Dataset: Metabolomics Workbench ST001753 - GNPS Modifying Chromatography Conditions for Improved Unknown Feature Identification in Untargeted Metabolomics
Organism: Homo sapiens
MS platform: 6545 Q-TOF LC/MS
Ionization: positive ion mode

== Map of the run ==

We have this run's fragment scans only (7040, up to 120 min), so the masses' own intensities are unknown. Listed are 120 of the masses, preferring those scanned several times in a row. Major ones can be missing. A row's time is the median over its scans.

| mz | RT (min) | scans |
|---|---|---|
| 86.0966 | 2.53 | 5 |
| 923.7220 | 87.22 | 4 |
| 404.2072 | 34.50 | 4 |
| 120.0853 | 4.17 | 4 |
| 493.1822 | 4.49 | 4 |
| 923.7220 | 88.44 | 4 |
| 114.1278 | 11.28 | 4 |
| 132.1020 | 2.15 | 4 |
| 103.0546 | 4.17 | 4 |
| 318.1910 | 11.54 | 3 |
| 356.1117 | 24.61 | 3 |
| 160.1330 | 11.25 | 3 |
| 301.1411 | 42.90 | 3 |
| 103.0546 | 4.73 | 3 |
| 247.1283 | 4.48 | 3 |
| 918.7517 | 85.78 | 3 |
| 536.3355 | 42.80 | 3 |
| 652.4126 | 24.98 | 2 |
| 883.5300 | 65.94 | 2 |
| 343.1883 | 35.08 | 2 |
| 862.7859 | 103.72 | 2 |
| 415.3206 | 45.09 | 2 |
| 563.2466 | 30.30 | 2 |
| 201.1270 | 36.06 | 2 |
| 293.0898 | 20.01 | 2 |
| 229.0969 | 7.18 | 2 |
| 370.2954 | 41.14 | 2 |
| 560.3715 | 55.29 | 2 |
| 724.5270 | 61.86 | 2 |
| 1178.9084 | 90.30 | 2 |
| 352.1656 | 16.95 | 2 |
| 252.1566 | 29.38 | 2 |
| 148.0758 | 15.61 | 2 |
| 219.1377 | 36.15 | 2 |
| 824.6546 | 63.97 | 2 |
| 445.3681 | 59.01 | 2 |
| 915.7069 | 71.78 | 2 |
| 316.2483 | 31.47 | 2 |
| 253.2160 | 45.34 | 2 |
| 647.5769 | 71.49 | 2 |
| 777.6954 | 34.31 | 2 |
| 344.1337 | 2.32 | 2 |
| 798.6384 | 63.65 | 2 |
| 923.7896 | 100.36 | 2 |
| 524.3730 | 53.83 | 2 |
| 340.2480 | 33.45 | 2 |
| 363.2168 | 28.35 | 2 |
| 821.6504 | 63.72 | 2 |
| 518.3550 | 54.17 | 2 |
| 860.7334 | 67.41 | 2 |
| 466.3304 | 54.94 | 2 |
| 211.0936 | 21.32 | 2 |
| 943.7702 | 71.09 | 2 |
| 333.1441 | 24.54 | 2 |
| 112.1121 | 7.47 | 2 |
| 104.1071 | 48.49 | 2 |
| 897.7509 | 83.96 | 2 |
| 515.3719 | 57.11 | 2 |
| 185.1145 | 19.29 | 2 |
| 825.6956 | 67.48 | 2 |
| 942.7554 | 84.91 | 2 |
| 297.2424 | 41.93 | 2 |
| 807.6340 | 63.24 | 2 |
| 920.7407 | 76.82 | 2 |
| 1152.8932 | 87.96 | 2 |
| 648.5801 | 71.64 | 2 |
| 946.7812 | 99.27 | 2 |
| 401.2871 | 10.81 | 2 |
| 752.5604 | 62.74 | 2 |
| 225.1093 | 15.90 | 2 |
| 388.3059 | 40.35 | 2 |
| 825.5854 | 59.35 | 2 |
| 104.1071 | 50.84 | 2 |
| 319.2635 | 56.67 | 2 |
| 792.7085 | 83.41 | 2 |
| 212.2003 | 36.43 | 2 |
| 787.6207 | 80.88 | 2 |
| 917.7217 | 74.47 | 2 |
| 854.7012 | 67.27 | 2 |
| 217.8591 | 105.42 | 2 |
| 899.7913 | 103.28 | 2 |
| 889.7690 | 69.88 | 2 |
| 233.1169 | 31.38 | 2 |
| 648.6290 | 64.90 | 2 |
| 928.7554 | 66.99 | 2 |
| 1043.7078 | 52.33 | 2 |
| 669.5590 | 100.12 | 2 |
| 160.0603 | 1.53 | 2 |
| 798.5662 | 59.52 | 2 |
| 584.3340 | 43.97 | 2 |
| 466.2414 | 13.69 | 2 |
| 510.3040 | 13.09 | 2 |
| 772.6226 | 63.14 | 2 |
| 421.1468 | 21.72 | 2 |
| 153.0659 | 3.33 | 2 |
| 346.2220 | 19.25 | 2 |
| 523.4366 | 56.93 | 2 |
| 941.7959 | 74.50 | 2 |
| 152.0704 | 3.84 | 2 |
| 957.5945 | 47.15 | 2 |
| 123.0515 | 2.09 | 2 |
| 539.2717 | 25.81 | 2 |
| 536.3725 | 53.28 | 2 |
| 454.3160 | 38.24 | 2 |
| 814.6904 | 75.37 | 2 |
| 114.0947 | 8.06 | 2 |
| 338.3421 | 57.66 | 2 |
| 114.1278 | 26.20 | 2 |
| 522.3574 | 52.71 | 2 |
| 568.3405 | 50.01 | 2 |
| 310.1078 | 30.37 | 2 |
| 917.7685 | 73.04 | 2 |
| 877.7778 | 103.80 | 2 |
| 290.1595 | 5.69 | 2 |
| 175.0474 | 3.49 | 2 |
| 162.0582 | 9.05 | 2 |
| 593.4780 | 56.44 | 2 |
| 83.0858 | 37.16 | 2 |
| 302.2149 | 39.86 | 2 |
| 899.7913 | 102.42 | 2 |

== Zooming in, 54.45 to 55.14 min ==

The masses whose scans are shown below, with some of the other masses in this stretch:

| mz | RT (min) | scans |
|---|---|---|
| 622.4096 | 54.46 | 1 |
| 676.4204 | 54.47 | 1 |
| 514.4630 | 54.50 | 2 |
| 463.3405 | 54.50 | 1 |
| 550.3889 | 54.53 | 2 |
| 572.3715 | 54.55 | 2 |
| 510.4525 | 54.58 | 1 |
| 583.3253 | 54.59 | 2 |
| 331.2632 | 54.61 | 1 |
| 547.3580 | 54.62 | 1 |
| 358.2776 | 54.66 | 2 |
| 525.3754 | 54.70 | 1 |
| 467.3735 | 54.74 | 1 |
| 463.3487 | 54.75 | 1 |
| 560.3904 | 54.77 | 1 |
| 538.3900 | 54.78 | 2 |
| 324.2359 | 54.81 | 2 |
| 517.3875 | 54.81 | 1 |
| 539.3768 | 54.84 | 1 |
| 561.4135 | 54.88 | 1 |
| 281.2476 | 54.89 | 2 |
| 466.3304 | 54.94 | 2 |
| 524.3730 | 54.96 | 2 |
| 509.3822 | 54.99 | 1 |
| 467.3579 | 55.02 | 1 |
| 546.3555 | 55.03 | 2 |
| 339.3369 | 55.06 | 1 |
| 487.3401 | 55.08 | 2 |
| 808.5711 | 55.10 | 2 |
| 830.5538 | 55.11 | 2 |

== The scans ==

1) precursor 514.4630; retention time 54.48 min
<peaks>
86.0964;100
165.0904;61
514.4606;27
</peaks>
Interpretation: Ion formula C34H60NO2+; adduct and structure open. (p = 0.99).
Peaks: 514.4606 = precursor | 165.0904 = C10H13O2+ | 86.0964 = C5H12N+

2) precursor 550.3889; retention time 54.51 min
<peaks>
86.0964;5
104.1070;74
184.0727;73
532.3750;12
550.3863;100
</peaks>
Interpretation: Fragments are those of a lysophosphatidylcholine. Mass fits LPC 20:1, C28H56NO7P, as [M+H]+.
Peaks: 550.3863 = precursor | 532.3750 = C28H55NO6P+ (H2O lost) | 184.0727 = C5H15NO4P+ | 104.1070 = C5H14NO+ | 86.0964 = C5H12N+

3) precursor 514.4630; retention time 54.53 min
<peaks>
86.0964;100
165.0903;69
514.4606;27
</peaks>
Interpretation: Ion formula C34H60NO2+; adduct and structure open. (p = 0.99).
Peaks: 514.4606 = precursor | 165.0903 = C10H13O2+ | 86.0964 = C5H12N+

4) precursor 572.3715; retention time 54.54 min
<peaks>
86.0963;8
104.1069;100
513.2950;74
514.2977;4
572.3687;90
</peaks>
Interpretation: Comes out with scan 2, and the two masses fit one molecule, C28H56NO7P, as [M+H]+ there and [M+Na]+ here. The ion is then C28H56NNaO7P+.
Peaks: 572.3687 = precursor | 513.2950 = C25H47NaO7P+ (C3H9N lost) | 104.1069 = C5H14NO+ | 86.0963 = C5H12N+

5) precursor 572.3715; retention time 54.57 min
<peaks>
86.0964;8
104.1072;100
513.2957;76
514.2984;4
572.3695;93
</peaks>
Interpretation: Comes out with scan 2, and the two masses fit one molecule, C28H56NO7P, as [M+H]+ there and [M+Na]+ here. So this ion is probably C28H56NNaO7P+.
Peaks: 572.3695 = precursor | 513.2957 = C25H47NaO7P+ (C3H9N lost) | 104.1072 = C5H14NO+ | 86.0964 = C5H12N+

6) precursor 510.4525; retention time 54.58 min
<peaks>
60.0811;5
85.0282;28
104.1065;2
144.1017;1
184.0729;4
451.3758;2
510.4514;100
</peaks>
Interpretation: CAR 24:1, C31H59NO4, [M+H]+; acylcarnitine by its class-specific fragments.
Peaks: 510.4514 = precursor | 451.3758 = C28H51O4+ (C3H9N lost) | 144.1017 = C7H14NO2+ | 104.1065 = C5H14NO+ | 85.0282 = C4H5O2+ | 60.0811 = C3H10N+

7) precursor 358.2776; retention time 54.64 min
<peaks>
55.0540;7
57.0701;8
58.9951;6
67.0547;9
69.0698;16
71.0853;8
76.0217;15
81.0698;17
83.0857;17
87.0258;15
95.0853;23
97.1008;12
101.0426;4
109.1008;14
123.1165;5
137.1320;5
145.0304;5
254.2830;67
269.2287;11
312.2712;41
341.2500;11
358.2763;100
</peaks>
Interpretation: Ion C20H40NO2S+, likely [M+H]+ of C20H39NO2S; structure open. (p = 0.92).
Peaks: 358.2763 = precursor | 341.2500 = C20H37O2S+ (NH3 lost) | 312.2712 = C19H38NS+ (CH2O2 lost) | 269.2287 = C17H33S+ (C3H7NO2 lost) | 254.2830 = C17H36N+ | 137.1320 = C10H17+ | 123.1165 = C9H15+ | 109.1008 = C8H13+ | 101.0426 = C5H9S+ | 97.1008 = C7H13+ | 95.0853 = C7H11+ | 87.0258 = C4H7S+ | 83.0857 = C6H11+ | 81.0698 = C6H9+ | 76.0217 = C2H6NS+ | 71.0853 = C5H11+ | 69.0698 = C5H9+ | 67.0547 = C5H7+ | 58.9951 = C2H3S+ | 57.0701 = C4H9+ | 55.0540 = C4H7+
Candidates for C20H39NO2S [M+H]+, with the chance of each: CCCCCCCCCCCCCCCCC1NC(C(=O)O)CS1 (in silico) (0.23) | none of these (0.77)

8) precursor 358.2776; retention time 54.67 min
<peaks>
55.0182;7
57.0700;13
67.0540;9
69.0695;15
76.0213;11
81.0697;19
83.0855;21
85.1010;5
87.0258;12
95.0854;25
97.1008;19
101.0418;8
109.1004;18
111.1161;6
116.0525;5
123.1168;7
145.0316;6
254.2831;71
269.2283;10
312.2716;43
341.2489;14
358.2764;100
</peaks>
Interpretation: Ion C20H40NO2S+, likely [M+H]+ of C20H39NO2S; structure open. (p = 0.92).
Peaks: 358.2764 = precursor | 341.2489 = C20H37O2S+ (NH3 lost) | 312.2716 = C19H38NS+ (CH2O2 lost) | 269.2283 = C17H33S+ (C3H7NO2 lost) | 254.2831 = C17H36N+ | 145.0316 = C6H9O2S+ | 123.1168 = C9H15+ | 116.0525 = C5H10NS+ | 111.1161 = C8H15+ | 109.1004 = C8H13+ | 101.0418 = C5H9S+ | 97.1008 = C7H13+ | 95.0854 = C7H11+ | 87.0258 = C4H7S+ | 85.1010 = C6H13+ | 83.0855 = C6H11+ | 81.0697 = C6H9+ | 76.0213 = C2H6NS+ | 69.0695 = C5H9+ | 67.0540 = C5H7+ | 57.0700 = C4H9+ | 55.0182 = C3H3O+
Candidates for C20H39NO2S [M+H]+, with the chance of each: CCCCCCCCCCCCCCCCC1NC(C(=O)O)CS1 (in silico) (0.23) | none of these (0.77)

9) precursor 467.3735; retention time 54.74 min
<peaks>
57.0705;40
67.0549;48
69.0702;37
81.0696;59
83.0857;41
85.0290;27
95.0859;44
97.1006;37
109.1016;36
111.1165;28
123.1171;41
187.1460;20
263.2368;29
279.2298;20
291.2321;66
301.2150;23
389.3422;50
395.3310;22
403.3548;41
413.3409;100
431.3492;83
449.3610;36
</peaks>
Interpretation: Ion formula C28H51O5+; adduct and structure open. (p = 0.97).
Peaks: 449.3610 = C28H49O4+ (H2O lost) | 431.3492 = C28H47O3+ (2 H2O lost) | 413.3409 = C28H45O2+ (3 H2O lost) | 403.3548 = C27H47O2+ (CH2O2 + H2O lost) | 395.3310 = C28H43O+ | 389.3422 = C26H45O2+ (C2H6O3 lost) | 291.2321 = C19H31O2+ | 263.2368 = C18H31O+ | 123.1171 = C9H15+ | 111.1165 = C8H15+ | 109.1016 = C8H13+ | 97.1006 = C7H13+ | 95.0859 = C7H11+ | 85.0290 = C4H5O2+ | 83.0857 = C6H11+ | 81.0696 = C6H9+ | 69.0702 = C5H9+ | 67.0549 = C5H7+ | 57.0705 = C4H9+

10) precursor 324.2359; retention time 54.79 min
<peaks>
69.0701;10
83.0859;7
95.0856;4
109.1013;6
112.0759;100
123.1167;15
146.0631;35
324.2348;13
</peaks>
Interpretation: Best ion formula, uncertain: C19H34NOS+. (p = 0.51).
Peaks: 324.2348 = precursor | 146.0631 = C6H12NOS+ | 123.1167 = C9H15+ | 112.0759 = C6H10NO+ | 109.1013 = C8H13+ | 95.0856 = C7H11+ | 83.0859 = C6H11+ | 69.0701 = C5H9+

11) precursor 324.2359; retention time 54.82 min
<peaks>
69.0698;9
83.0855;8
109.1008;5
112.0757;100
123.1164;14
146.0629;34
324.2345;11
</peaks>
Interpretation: Best ion formula, uncertain: C19H34NOS+. (p = 0.51).
Peaks: 324.2345 = precursor | 146.0629 = C6H12NOS+ | 123.1164 = C9H15+ | 112.0757 = C6H10NO+ | 109.1008 = C8H13+ | 83.0855 = C6H11+ | 69.0698 = C5H9+

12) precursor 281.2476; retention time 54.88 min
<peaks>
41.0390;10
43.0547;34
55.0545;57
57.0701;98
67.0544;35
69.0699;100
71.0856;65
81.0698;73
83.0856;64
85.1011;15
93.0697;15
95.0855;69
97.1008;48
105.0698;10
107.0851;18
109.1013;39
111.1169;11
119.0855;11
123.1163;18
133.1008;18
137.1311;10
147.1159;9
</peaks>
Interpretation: Ion formula C18H33O2+; adduct and structure open. (p = 1.00). Class: Fatty Acyls.
Peaks: 147.1159 = C11H15+ | 133.1008 = C10H13+ | 123.1163 = C9H15+ | 119.0855 = C9H11+ | 111.1169 = C8H15+ | 109.1013 = C8H13+ | 107.0851 = C8H11+ | 105.0698 = C8H9+ | 97.1008 = C7H13+ | 95.0855 = C7H11+ | 93.0697 = C7H9+ | 85.1011 = C6H13+ | 83.0856 = C6H11+ | 81.0698 = C6H9+ | 71.0856 = C5H11+ | 69.0699 = C5H9+ | 67.0544 = C5H7+ | 57.0701 = C4H9+ | 55.0545 = C4H7+ | 43.0547 = C3H7+ | 41.0390 = C3H5+

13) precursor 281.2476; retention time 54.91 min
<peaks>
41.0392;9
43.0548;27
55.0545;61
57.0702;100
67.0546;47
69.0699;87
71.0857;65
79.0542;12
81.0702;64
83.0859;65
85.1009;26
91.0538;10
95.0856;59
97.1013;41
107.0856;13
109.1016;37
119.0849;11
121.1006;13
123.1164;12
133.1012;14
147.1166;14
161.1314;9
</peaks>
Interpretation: Ion formula C18H33O2+; adduct and structure open. (p = 1.00).
Peaks: 147.1166 = C11H15+ | 133.1012 = C10H13+ | 123.1164 = C9H15+ | 121.1006 = C9H13+ | 119.0849 = C9H11+ | 109.1016 = C8H13+ | 107.0856 = C8H11+ | 97.1013 = C7H13+ | 95.0856 = C7H11+ | 91.0538 = C7H7+ | 85.1009 = C6H13+ | 83.0859 = C6H11+ | 81.0702 = C6H9+ | 79.0542 = C6H7+ | 71.0857 = C5H11+ | 69.0699 = C5H9+ | 67.0546 = C5H7+ | 57.0702 = C4H9+ | 55.0545 = C4H7+ | 43.0548 = C3H7+ | 41.0392 = C3H5+

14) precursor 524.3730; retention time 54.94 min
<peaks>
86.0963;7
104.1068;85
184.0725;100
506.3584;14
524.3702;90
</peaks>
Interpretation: [M+H]+ of LPC 18:0, C26H54NO7P (rule-based lipid annotation).
Peaks: 524.3702 = precursor | 506.3584 = C26H53NO6P+ (H2O lost) | 184.0725 = C5H15NO4P+ | 104.1068 = C5H14NO+ | 86.0963 = C5H12N+

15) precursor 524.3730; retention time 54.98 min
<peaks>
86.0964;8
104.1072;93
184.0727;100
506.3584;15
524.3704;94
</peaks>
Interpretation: [M+H]+ of LPC 18:0, C26H54NO7P (rule-based lipid annotation).
Peaks: 524.3704 = precursor | 506.3584 = C26H53NO6P+ (H2O lost) | 184.0727 = C5H15NO4P+ | 104.1072 = C5H14NO+ | 86.0964 = C5H12N+

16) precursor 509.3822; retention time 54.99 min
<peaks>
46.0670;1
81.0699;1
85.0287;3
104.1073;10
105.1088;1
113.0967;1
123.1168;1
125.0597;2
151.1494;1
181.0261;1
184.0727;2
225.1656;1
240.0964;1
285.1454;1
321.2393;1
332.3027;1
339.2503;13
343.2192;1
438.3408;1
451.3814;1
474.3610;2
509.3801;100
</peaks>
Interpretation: Low-mass fragments fit 125.0597 C7H9O2+, 123.1168 C9H15+, 104.1073 C5H14NO+, 85.0287 C4H5O2+, 81.0699 C6H9+. Possible markers: 104.1073 (choline).

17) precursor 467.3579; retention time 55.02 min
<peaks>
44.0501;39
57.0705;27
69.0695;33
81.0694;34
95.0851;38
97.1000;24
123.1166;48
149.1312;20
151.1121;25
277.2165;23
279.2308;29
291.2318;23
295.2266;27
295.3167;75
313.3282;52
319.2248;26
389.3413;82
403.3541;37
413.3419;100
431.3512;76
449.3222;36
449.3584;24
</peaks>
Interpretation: Low-mass fragments fit 151.1121 C10H15O+, 123.1166 C9H15+, 95.0851 C7H11+, 81.0694 C6H9+, 69.0695 C5H9+, 57.0705 C4H9+, 44.0501 C2H6N+.

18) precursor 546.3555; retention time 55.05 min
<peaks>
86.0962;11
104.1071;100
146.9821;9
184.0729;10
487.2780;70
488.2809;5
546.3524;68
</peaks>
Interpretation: Appears at about the same time as scan 14, and the two masses fit one molecule, C26H54NO7P, as [M+H]+ there and [M+Na]+ here. The ion is then C26H54NNaO7P+.
Peaks: 546.3524 = precursor | 487.2780 = C23H45NaO7P+ (C3H9N lost) | 146.9821 = C2H5NaO4P+ | 104.1071 = C5H14NO+ | 86.0962 = C5H12N+

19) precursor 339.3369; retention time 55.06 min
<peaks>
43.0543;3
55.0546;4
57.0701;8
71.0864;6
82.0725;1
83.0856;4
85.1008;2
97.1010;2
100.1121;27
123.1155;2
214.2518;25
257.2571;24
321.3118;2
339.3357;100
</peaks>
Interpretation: [M+H]+ of C21H42N2O; probably 1-cyclohexyl-3-tetradecylurea, CCCCCCCCCCCCCCNC(=O)NC1CCCCC1 or a near isomer. (p = 0.77). Class: Organic carbonic acids and derivatives.
Peaks: 339.3357 = precursor | 257.2571 = C15H33N2O+ (C6H10 lost) | 214.2518 = C14H32N+ | 100.1121 = C6H14N+ | 97.1010 = C7H13+ | 85.1008 = C6H13+ | 83.0856 = C6H11+ | 57.0701 = C4H9+ | 55.0546 = C4H7+ | 43.0543 = C3H7+

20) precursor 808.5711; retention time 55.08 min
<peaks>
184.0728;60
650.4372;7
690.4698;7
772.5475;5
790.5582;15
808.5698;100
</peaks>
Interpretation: Ion C42H83NO11P+, likely [M+H]+ of C42H82NO11P; structure open. (p = 0.76). Class: Glycerophospholipids.
Peaks: 808.5698 = precursor | 790.5582 = C42H81NO10P+ (H2O lost) | 772.5475 = C42H79NO9P+ (2 H2O lost) | 690.4698 = C36H69NO9P+ | 650.4372 = C33H65NO9P+ | 184.0728 = C5H15NO4P+
Candidates for C42H82NO11P [M+H]+, with the chance of each: CCCCCCCCCCCCCCCC(=O)OCC(COP(=O)([O-])OCC[N+](C)(C)C)OC(=O)CCCCCCCC1OOC(CCCCCCCC)O1 (0.44) | none of these (0.56)

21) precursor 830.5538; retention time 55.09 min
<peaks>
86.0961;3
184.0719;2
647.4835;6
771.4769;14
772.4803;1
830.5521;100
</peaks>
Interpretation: Appears at about the same time as scan 20, and the two masses fit one molecule, C42H82NO11P, as [M+H]+ there and [M+Na]+ here. So this ion is probably C42H82NNaO11P+.
Peaks: 830.5521 = precursor | 771.4769 = C39H73NaO11P+ (C3H9N lost) | 647.4835 = C37H68NaO7+ | 86.0961 = C5H12N+

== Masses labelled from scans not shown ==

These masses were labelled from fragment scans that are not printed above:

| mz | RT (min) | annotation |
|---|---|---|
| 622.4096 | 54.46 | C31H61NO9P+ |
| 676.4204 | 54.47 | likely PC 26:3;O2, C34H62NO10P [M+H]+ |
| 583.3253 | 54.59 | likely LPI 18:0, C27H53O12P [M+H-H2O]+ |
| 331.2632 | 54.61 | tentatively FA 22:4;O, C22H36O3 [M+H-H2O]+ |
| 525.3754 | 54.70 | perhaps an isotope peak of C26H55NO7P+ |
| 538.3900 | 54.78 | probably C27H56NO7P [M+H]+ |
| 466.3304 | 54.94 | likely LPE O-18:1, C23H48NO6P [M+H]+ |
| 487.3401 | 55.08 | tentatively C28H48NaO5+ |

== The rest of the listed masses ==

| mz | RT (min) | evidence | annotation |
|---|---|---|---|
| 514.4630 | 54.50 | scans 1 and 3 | C34H60NO2+ |
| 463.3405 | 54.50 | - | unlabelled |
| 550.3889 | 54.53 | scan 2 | LPC 20:1, C28H56NO7P [M+H]+ |
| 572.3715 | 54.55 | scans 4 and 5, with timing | probably [M+Na]+ of the molecule that gives 550.3889 (LPC 20:1) |
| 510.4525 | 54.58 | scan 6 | CAR 24:1, C31H59NO4 [M+H]+ |
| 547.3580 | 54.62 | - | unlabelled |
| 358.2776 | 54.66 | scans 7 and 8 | probably C20H39NO2S [M+H]+ |
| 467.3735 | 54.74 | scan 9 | C28H51O5+ |
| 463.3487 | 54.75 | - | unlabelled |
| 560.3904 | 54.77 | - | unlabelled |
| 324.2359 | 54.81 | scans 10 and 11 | tentatively C19H34NOS+ |
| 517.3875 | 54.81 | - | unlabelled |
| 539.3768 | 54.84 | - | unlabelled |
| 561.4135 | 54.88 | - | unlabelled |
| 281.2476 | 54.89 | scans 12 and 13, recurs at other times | C18H33O2+ (perhaps background, or a peak's tail) |
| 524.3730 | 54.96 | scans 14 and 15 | LPC 18:0, C26H54NO7P [M+H]+ |
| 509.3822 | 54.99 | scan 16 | unlabelled |
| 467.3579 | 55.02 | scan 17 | unlabelled |
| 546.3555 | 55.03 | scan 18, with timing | probably [M+Na]+ of the molecule that gives 524.3730 (LPC 18:0) |
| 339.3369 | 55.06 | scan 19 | likely 1-cyclohexyl-3-tetradecylurea or an isomer, C21H42N2O [M+H]+, usually a lab contaminant |
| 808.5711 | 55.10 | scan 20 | probably C42H82NO11P [M+H]+ |
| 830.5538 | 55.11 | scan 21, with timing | probably [M+Na]+ of the molecule that gives 808.5711 (C42H82NO11P) |

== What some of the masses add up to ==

- At 54.53 min, 2 masses probably come from one molecule, LPC 20:1 (C28H56NO7P): 550.3889 [M+H]+ and 572.3715 [M+Na]+.
- At 54.96 min, 2 masses probably come from one molecule, LPC 18:0 (C26H54NO7P): 524.3730 [M+H]+ and 546.3555 [M+Na]+.
- At 55.10 min, 2 masses probably come from one molecule, C42H82NO11P: 808.5711 [M+H]+ and 830.5538 [M+Na]+.